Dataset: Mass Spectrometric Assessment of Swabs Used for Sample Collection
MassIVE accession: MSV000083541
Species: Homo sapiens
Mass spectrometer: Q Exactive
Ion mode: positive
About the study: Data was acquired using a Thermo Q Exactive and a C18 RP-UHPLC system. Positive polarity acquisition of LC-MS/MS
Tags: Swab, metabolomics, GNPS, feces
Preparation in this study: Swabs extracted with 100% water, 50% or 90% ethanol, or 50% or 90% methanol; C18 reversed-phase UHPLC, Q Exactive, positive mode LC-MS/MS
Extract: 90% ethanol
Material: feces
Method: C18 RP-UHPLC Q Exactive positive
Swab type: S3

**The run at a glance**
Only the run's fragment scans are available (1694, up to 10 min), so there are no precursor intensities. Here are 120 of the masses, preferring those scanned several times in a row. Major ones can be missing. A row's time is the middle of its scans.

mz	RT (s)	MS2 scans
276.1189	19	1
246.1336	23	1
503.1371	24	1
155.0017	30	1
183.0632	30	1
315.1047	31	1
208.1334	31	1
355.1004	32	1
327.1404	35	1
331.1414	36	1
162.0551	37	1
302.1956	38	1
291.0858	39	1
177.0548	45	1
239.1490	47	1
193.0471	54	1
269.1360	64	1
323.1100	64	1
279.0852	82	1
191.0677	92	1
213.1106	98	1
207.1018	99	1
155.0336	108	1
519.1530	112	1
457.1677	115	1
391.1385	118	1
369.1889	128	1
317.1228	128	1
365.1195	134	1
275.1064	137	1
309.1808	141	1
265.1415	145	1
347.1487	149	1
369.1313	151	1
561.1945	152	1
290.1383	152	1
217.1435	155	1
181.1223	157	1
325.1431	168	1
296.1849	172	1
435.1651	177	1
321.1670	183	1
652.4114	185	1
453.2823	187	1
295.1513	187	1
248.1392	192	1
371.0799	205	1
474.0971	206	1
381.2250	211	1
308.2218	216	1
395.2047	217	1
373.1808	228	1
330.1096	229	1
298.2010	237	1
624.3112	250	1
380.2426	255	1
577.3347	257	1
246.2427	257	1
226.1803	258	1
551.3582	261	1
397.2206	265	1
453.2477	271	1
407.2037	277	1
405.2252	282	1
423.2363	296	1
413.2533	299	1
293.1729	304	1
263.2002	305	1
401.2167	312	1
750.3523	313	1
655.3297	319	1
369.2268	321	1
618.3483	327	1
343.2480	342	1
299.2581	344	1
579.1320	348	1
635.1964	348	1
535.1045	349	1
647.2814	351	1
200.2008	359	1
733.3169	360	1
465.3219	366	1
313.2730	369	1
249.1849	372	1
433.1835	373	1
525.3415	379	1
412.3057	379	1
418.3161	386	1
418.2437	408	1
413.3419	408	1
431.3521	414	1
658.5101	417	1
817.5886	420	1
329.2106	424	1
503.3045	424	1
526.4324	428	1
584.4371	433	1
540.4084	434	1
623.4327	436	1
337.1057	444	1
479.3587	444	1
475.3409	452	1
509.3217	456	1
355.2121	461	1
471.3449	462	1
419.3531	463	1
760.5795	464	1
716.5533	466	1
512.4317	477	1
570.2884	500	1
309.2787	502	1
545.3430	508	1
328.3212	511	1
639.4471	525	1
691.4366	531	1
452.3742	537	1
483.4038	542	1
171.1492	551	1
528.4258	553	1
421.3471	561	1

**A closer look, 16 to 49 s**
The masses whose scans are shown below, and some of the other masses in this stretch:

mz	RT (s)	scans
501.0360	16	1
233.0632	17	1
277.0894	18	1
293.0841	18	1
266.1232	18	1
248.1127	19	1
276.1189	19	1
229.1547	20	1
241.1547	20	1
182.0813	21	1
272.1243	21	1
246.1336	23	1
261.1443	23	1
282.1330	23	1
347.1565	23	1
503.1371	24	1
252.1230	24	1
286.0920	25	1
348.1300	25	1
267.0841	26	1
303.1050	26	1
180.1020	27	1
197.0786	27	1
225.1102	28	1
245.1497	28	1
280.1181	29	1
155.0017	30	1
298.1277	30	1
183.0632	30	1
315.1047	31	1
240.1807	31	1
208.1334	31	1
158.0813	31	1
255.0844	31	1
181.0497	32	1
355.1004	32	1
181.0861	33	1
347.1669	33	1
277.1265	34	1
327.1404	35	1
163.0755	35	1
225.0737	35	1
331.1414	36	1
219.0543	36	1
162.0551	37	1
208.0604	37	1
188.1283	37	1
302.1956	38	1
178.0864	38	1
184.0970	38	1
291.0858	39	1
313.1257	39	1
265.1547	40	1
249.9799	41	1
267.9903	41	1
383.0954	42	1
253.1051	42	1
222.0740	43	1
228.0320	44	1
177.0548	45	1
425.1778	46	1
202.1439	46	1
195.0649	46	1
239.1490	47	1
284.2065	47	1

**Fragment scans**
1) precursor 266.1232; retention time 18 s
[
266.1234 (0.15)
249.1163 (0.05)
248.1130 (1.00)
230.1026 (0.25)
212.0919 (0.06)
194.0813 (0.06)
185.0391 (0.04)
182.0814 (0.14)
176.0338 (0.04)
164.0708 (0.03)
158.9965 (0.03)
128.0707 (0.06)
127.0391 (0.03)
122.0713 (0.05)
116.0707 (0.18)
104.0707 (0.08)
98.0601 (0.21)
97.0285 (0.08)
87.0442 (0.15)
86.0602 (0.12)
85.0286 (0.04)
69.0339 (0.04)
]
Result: Fragments: 248.1130 C10H18NO6+, 230.1026 C10H16NO5+, 116.0707 C5H10NO2+, 98.0601 C5H8NO+. C10H20NO7+; most likely C10H19NO7 as [M+H]+. No structure assigned. Estimated probability 0.99. Class: Carboxylic acids and derivatives.
Chance of each structure for C10H19NO7 [M+H]+: 1-[(3-carboxypropyl)amino]-1-deoxy-fructofuranose, O=C(O)CCCNCC1(O)OC(CO)C(O)C1O (0.30); O=C(O)CCCNCC1(O)OCC(O)C(O)C1O (0.09); O=C(O)CCCNC1C(O)OC(CO)C(O)C1O (0.06); O=C(O)CCCNCC(=O)C(O)C(O)C(O)CO (0.04); O=C(O)CCCNCC1OC(O)(CO)C(O)C1O (0.03); something else (0.48)

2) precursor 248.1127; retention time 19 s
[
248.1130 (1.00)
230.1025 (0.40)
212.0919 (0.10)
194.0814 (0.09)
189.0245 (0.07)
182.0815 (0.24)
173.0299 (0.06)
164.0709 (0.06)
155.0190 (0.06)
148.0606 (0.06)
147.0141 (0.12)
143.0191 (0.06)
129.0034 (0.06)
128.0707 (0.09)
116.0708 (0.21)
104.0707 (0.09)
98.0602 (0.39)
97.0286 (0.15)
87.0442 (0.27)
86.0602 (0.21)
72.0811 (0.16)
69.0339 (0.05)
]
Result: Appears at about the same time as scan 1, and together they fit one molecule, C10H19NO7, as [M+H]+ there and [M+H-H2O]+ here. So this ion is probably C10H18NO6+.

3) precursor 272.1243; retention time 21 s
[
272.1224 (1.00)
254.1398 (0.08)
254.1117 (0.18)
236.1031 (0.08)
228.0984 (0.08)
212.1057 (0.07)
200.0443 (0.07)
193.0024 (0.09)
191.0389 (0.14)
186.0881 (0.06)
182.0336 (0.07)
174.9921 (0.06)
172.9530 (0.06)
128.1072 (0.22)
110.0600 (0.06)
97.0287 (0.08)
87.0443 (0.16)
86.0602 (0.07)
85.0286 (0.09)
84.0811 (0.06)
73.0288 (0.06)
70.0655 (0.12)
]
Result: Losses from the precursor: 2 H2O to 236.1031. Low-mass fragments fit 128.1072 C7H14NO+, 97.0287 C5H5O2+, 87.0443 C4H7O2+, 85.0286 C4H5O2+, 70.0655 C4H8N+. No confident formula. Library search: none.

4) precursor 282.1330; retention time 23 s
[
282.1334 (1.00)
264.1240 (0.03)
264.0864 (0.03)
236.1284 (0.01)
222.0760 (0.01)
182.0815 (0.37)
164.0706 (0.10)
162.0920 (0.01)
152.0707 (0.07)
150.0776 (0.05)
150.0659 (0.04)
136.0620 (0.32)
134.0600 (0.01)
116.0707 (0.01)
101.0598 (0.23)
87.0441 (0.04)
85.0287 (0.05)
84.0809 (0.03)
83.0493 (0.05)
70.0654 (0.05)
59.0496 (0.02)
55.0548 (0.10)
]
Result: Tentative composition C14H20NO5+. Another ion of the same compound would help confirm this. Estimated probability 0.71.

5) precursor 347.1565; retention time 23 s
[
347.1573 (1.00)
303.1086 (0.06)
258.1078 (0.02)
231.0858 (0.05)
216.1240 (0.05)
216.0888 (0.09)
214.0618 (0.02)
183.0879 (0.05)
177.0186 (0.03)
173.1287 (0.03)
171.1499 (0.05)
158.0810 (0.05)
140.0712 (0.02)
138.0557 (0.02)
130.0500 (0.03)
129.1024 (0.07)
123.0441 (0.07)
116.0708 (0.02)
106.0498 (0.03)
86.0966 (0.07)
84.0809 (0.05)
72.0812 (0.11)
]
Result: Low-mass fragments fit 129.1024 C6H13N2O+, 123.0441 C7H7O2+, 86.0966 C5H12N+, 84.0809 C5H10N+, 72.0812 C4H10N+. No confident formula. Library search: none.

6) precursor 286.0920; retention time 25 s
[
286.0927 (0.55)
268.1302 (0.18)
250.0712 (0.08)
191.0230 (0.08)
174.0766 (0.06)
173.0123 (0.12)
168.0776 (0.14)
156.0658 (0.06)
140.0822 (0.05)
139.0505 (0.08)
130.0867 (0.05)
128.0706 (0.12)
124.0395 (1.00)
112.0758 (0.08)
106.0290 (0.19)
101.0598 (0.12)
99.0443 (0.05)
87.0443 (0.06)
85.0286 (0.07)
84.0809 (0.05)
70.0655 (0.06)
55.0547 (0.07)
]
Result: Fragment formulas: 128.0706 C6H10NO2+, 124.0395 C6H6NO2+, 106.0290 C6H4NO+, 101.0598 C5H9O2+. The ion is C12H16NO7+. Estimated probability 1.00.

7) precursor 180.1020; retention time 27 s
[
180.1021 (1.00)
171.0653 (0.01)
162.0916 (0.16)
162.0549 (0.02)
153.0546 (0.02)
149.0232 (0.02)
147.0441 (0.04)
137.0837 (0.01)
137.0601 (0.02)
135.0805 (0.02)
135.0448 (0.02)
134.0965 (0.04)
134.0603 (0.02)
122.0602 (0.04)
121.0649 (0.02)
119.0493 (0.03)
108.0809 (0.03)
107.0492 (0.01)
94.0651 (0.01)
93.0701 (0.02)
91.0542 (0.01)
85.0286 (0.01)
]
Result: Fragments: 162.0916 C10H12NO+, 134.0965 C9H12N+, 122.0602 C7H8NO+, 121.0649 C8H9O+, 119.0493 C8H7O+, 108.0809 C7H10N+. C10H14NO2+; most likely C10H13NO2 as [M+H]+. No structure assigned. Estimated probability 0.84.
Chance of each structure for C10H13NO2 [M+H]+: CC(O)=C1CC(=O)C2=C1CCCN2 (0.16); Maltoxazine, O=C1CCC2=C1N1CCCC1OC2 (0.07); something else (0.77)

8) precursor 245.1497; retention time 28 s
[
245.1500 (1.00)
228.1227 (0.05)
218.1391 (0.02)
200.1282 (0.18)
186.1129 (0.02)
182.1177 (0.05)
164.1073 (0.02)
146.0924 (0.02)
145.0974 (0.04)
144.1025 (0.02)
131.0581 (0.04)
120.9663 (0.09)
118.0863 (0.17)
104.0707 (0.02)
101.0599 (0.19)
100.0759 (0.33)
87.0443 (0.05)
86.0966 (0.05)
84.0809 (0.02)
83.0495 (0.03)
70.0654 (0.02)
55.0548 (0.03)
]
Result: Peaks explained: 200.1282 C10H18NO3+, 118.0863 C5H12NO2+, 101.0599 C5H9O2+, 100.0759 C5H10NO+. The ion is C11H21N2O4+. Estimated probability 1.00. Class: Carboxylic acids and derivatives.

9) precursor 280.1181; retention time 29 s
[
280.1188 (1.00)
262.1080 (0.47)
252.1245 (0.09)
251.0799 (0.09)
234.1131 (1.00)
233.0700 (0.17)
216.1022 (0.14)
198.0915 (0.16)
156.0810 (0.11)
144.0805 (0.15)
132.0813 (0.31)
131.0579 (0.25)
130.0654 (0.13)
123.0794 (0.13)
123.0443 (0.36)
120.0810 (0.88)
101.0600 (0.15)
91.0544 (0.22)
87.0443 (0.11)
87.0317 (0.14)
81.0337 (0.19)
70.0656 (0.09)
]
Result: Fragments: 262.1080 C14H16NO4+, 234.1131 C13H16NO3+, 120.0810 C8H10N+. The ion is C14H18NO5+. Estimated probability 0.99.

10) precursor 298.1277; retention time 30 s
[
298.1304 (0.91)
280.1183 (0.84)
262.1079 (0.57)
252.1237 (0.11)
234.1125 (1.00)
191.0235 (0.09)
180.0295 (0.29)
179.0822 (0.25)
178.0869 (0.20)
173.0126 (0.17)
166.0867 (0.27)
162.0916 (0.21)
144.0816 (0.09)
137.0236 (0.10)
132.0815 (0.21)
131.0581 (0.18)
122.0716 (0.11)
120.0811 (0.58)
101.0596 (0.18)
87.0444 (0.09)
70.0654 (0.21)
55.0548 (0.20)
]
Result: Fragments: 280.1183 C14H18NO5+, 262.1079 C14H16NO4+, 234.1125 C13H16NO3+, 180.0295 C8H6NO4+, 166.0867 C9H12NO2+, 120.0811 C8H10N+. C14H20NO6+; most likely C14H19NO6 as [M+H]+. No structure assigned. Estimated probability 0.90.
Chance of each structure for C14H19NO6 [M+H]+: O=C(O)C(Cc1ccccc1)NCC1(O)OCC(O)C1O (0.24); O=C(O)C(Cc1ccccc1)NCC(=O)C(O)C(O)CO (0.19); something else (0.57)

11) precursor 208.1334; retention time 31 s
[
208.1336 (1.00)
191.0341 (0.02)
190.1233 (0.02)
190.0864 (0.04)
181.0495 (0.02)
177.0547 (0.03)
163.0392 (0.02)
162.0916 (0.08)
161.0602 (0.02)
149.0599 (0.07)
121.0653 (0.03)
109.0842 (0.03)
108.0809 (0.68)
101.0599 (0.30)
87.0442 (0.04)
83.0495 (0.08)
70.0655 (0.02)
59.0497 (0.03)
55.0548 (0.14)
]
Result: Fragments: 162.0916 C10H12NO+, 149.0599 C9H9O2+, 108.0809 C7H10N+, 101.0599 C5H9O2+, 83.0495 C5H7O+, 55.0548 C4H7+. The ion is C12H18NO2+. Estimated probability 0.99.

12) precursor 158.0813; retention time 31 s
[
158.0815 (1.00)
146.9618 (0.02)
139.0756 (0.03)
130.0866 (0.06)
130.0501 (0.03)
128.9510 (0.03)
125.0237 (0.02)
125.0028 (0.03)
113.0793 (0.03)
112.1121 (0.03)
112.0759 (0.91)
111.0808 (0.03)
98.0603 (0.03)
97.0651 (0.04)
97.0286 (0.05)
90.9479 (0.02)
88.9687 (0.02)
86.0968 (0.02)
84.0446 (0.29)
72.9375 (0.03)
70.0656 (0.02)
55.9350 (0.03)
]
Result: Peaks explained: 130.0866 C6H12NO2+, 112.0759 C6H10NO+, 97.0286 C5H5O2+, 84.0446 C4H6NO+. The ion is C7H12NO3+. Estimated probability 1.00.
Chance of each structure: 2-(ethylamino)pentanedioic acid, CCNC(CCC(=O)O)C(=O)O as [M+H-H2O]+ (0.10); 1-ethyl-5-oxopyrrolidine-2-carboxylic acid, CCN1C(=O)CCC1C(=O)O as [M+H]+ (0.06); something else (0.84)

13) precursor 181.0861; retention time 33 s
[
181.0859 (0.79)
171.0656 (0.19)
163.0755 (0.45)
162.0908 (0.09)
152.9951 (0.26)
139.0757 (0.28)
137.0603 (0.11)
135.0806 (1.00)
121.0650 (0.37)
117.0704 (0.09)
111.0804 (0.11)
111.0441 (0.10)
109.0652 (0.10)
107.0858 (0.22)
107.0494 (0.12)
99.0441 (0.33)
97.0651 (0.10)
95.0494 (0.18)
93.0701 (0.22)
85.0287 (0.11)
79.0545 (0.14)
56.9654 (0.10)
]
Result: C10H13O3+; most likely C10H12O3 as [M+H]+. No structure assigned. Estimated probability 0.73.
Chance of each structure for C10H12O3 [M+H]+: Coniferyl alcohol, COc1cc(C=CCO)ccc1O (0.05); something else (0.95)

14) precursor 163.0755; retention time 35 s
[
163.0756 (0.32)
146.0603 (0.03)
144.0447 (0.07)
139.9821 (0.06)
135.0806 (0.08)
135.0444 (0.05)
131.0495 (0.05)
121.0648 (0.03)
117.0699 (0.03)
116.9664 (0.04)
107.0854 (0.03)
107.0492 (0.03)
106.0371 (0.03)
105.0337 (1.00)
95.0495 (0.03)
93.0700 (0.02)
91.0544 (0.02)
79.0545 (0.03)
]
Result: Peaks explained: 135.0806 C9H11O+, 135.0444 C8H7O2+, 105.0337 C7H5O+. The ion is C10H11O2+. Estimated probability 1.00.
Chance of each structure for C10H10O2 [M+H]+: Allyl benzoate, C=CCOC(=O)c1ccccc1 (0.48); Benzoylacetone, CC(=O)CC(=O)c1ccccc1 (0.17); something else (0.35)

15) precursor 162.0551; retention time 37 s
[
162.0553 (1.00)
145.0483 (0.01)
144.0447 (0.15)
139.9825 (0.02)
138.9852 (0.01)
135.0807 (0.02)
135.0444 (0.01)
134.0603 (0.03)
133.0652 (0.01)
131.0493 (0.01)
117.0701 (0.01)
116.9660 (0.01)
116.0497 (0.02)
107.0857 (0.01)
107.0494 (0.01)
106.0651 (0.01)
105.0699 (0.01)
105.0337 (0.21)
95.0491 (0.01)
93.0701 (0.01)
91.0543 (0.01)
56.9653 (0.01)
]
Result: The ion is C9H8NO2+. Estimated probability 0.99.

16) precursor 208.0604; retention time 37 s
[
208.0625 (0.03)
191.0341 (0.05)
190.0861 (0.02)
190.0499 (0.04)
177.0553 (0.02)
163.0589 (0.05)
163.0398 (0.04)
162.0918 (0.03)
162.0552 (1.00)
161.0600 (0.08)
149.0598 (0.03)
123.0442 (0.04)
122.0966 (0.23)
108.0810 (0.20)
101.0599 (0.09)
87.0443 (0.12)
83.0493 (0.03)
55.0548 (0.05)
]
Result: Assigned ions: 191.0341 C10H7O4+, 162.0552 C9H8NO2+, 123.0442 C7H7O2+, 108.0810 C7H10N+, 87.0443 C4H7O2+, 55.0548 C4H7+. C10H10NO4+; most likely C10H9NO4 as [M+H]+. No structure assigned. Estimated probability 0.95.
Chance of each structure for C10H9NO4 [M+H]+: 2-(5,6-dihydroxy-1H-indol-3-yl)acetic acid, O=C(O)Cc1c[nH]c2cc(O)c(O)cc12 (0.04); JS-1, O=C(O)C1Cc2cc(O)c(O)cc2C=N1 (0.03); 6,7-dihydro-5H-[1,3]dioxolo[4,5-f]indole-6-carboxylic acid, O=C(O)C1Cc2cc3c(cc2N1)OCO3 (0.03); something else (0.90)

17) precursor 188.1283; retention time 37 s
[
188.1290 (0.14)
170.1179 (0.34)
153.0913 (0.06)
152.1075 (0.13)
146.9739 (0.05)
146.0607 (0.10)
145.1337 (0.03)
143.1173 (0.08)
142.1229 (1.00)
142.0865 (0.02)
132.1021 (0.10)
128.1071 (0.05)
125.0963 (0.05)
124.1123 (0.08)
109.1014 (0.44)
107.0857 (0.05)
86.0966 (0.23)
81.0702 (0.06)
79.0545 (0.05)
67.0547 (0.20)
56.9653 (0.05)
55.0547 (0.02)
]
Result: Assigned ions: 170.1179 C9H16NO2+, 142.1229 C8H16NO+, 109.1014 C8H13+. The ion is C9H18NO3+. Estimated probability 1.00.

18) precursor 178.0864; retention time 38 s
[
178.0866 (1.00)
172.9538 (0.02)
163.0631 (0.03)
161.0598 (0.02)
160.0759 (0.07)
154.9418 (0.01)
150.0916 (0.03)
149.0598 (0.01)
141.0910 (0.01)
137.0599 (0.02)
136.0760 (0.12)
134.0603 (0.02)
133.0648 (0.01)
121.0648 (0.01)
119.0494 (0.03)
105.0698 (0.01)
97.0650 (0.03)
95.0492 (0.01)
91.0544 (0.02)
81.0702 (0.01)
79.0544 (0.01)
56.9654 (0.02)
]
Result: The ion is C10H12NO2+. Estimated probability 0.99.

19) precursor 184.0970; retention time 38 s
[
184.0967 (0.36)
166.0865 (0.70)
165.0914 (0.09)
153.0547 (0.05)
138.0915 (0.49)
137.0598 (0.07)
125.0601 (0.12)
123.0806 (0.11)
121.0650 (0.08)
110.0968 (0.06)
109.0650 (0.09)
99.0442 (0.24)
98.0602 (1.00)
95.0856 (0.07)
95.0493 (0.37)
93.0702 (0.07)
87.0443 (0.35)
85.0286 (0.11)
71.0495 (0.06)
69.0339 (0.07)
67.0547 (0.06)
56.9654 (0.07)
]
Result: Peaks explained: 166.0865 C9H12NO2+, 138.0915 C8H12NO+, 99.0442 C5H7O2+, 98.0602 C5H8NO+, 95.0493 C6H7O+, 87.0443 C4H7O2+. The ion is C9H14NO3+. Estimated probability 0.99.

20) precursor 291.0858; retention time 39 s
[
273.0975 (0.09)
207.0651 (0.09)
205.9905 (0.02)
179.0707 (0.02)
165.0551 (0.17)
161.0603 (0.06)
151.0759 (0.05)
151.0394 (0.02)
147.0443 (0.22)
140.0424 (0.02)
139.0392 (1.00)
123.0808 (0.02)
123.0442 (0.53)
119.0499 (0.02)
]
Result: Assigned product ions: 207.0651 C11H11O4+, 165.0551 C9H9O3+, 161.0603 C10H9O2+, 147.0443 C9H7O2+, 139.0392 C7H7O3+, 123.0442 C7H7O2+. epicatechin, C15H14O6, [M+H]+, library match (level 2). SMILES Oc1cc(O)c2c(c1)OC(c1ccc(O)c(O)c1)C(O)C2 Alternative with the same formula: 3`,4,4`,5,7-Pentahydroxyflavan (Oc1cc(O)c2c(c1)OC(c1ccc(O)c(O)c1)CC2O).

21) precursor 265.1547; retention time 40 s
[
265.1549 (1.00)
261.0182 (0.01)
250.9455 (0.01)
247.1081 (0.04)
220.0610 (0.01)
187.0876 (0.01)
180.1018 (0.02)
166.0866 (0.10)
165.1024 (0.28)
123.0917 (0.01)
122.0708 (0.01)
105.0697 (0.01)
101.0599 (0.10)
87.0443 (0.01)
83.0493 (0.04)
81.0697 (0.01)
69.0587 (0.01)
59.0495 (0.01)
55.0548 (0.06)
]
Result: Assigned product ions: 180.1018 C10H14NO2+, 166.0866 C9H12NO2+, 165.1024 C9H13N2O+, 101.0599 C5H9O2+, 83.0493 C5H7O+, 55.0548 C4H7+. The ion is C14H21N2O3+. Estimated probability 0.99.

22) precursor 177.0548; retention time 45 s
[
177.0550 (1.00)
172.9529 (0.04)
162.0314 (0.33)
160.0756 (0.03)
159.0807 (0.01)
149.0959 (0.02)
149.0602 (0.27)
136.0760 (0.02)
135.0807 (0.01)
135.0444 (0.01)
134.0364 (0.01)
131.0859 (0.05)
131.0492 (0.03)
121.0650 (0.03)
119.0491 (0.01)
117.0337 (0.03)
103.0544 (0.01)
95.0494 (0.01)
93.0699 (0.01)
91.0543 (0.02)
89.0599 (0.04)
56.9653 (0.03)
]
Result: The ion is C10H9O3+. Estimated probability 0.99.

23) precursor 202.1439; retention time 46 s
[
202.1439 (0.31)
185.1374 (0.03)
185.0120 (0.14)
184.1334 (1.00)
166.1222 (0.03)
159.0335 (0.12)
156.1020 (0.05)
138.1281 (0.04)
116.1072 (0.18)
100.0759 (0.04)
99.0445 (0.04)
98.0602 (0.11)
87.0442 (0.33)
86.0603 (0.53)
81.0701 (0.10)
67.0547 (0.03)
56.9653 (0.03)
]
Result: Fragments: 184.1334 C10H18NO2+, 116.1072 C6H14NO+, 98.0602 C5H8NO+, 87.0442 C4H7O2+, 86.0603 C4H8NO+, 81.0701 C6H9+. C10H20NO3+; most likely C10H19NO3 as [M+H]+. No structure assigned. Estimated probability 0.89.

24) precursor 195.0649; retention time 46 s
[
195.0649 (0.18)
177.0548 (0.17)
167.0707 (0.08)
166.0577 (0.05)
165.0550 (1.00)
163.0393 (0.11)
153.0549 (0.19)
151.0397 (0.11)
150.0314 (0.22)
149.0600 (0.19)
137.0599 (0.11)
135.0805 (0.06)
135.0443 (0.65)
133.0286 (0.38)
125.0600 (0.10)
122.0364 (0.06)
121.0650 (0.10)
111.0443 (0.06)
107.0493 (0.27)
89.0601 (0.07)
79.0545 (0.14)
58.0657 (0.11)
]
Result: The ion is C10H11O4+. Estimated probability 1.00.

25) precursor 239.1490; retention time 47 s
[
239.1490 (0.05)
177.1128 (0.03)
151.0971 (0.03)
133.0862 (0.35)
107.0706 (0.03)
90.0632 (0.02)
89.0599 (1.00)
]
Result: The ion is C10H23O6+. Estimated probability 1.00. Class: Organooxygen compounds. May be an in-source fragment.

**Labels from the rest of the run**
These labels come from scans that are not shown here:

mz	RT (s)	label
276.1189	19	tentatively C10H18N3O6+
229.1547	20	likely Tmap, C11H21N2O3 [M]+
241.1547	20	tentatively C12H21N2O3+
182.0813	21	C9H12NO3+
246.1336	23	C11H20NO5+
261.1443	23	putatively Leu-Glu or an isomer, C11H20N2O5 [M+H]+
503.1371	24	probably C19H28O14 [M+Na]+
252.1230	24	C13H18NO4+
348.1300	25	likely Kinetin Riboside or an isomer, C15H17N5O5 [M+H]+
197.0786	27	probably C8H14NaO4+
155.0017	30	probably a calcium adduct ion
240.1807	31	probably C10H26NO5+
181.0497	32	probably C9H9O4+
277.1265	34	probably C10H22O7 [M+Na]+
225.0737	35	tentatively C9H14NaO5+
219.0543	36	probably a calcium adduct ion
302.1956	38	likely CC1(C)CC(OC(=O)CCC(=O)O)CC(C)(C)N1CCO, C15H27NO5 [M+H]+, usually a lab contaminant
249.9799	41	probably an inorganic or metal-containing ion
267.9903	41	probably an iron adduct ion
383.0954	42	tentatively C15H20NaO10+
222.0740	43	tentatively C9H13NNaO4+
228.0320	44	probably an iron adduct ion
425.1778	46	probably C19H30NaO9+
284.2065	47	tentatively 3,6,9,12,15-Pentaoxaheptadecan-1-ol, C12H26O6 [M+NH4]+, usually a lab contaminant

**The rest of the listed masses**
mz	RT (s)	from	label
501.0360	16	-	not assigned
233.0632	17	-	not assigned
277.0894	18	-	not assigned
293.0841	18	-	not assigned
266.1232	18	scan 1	probably C10H19NO7 [M+H]+
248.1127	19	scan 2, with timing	probably [M+H-H2O]+ of the molecule that gives 266.1232 (C10H19NO7)
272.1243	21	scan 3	not assigned
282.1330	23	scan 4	tentatively C14H20NO5+
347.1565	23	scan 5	not assigned
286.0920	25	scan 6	C12H16NO7+
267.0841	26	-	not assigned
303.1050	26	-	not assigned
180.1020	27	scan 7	probably C10H13NO2 [M+H]+
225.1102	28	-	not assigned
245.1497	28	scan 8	C11H21N2O4+
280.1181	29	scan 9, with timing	probably [M+H-H2O]+ of the molecule that gives 298.1277 (C14H19NO6)
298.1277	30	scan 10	probably C14H19NO6 [M+H]+
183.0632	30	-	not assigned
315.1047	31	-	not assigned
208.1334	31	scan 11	C12H18NO2+
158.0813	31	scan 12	C7H12NO3+
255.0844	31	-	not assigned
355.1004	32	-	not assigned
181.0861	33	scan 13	probably C10H12O3 [M+H]+
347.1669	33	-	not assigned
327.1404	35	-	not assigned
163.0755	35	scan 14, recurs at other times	C10H11O2+ (perhaps background, or a peak's tail)
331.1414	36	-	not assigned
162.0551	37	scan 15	C9H8NO2+
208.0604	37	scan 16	probably C10H9NO4 [M+H]+
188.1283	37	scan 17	C9H18NO3+
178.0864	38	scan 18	C10H12NO2+
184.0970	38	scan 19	C9H14NO3+
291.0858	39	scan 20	putatively epicatechin or an isomer, C15H14O6 [M+H]+
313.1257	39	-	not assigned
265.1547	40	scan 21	C14H21N2O3+
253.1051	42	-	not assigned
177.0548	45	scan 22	C10H9O3+
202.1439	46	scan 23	probably C10H19NO3 [M+H]+
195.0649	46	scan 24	C10H11O4+
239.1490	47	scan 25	C10H23O6+

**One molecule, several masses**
- At 18 s, 2 masses probably come from one molecule, C10H19NO7: 266.1232 [M+H]+ and 248.1127 [M+H-H2O]+.
- At 30 s, 2 masses probably come from one molecule, C14H19NO6: 298.1277 [M+H]+ and 280.1181 [M+H-H2O]+.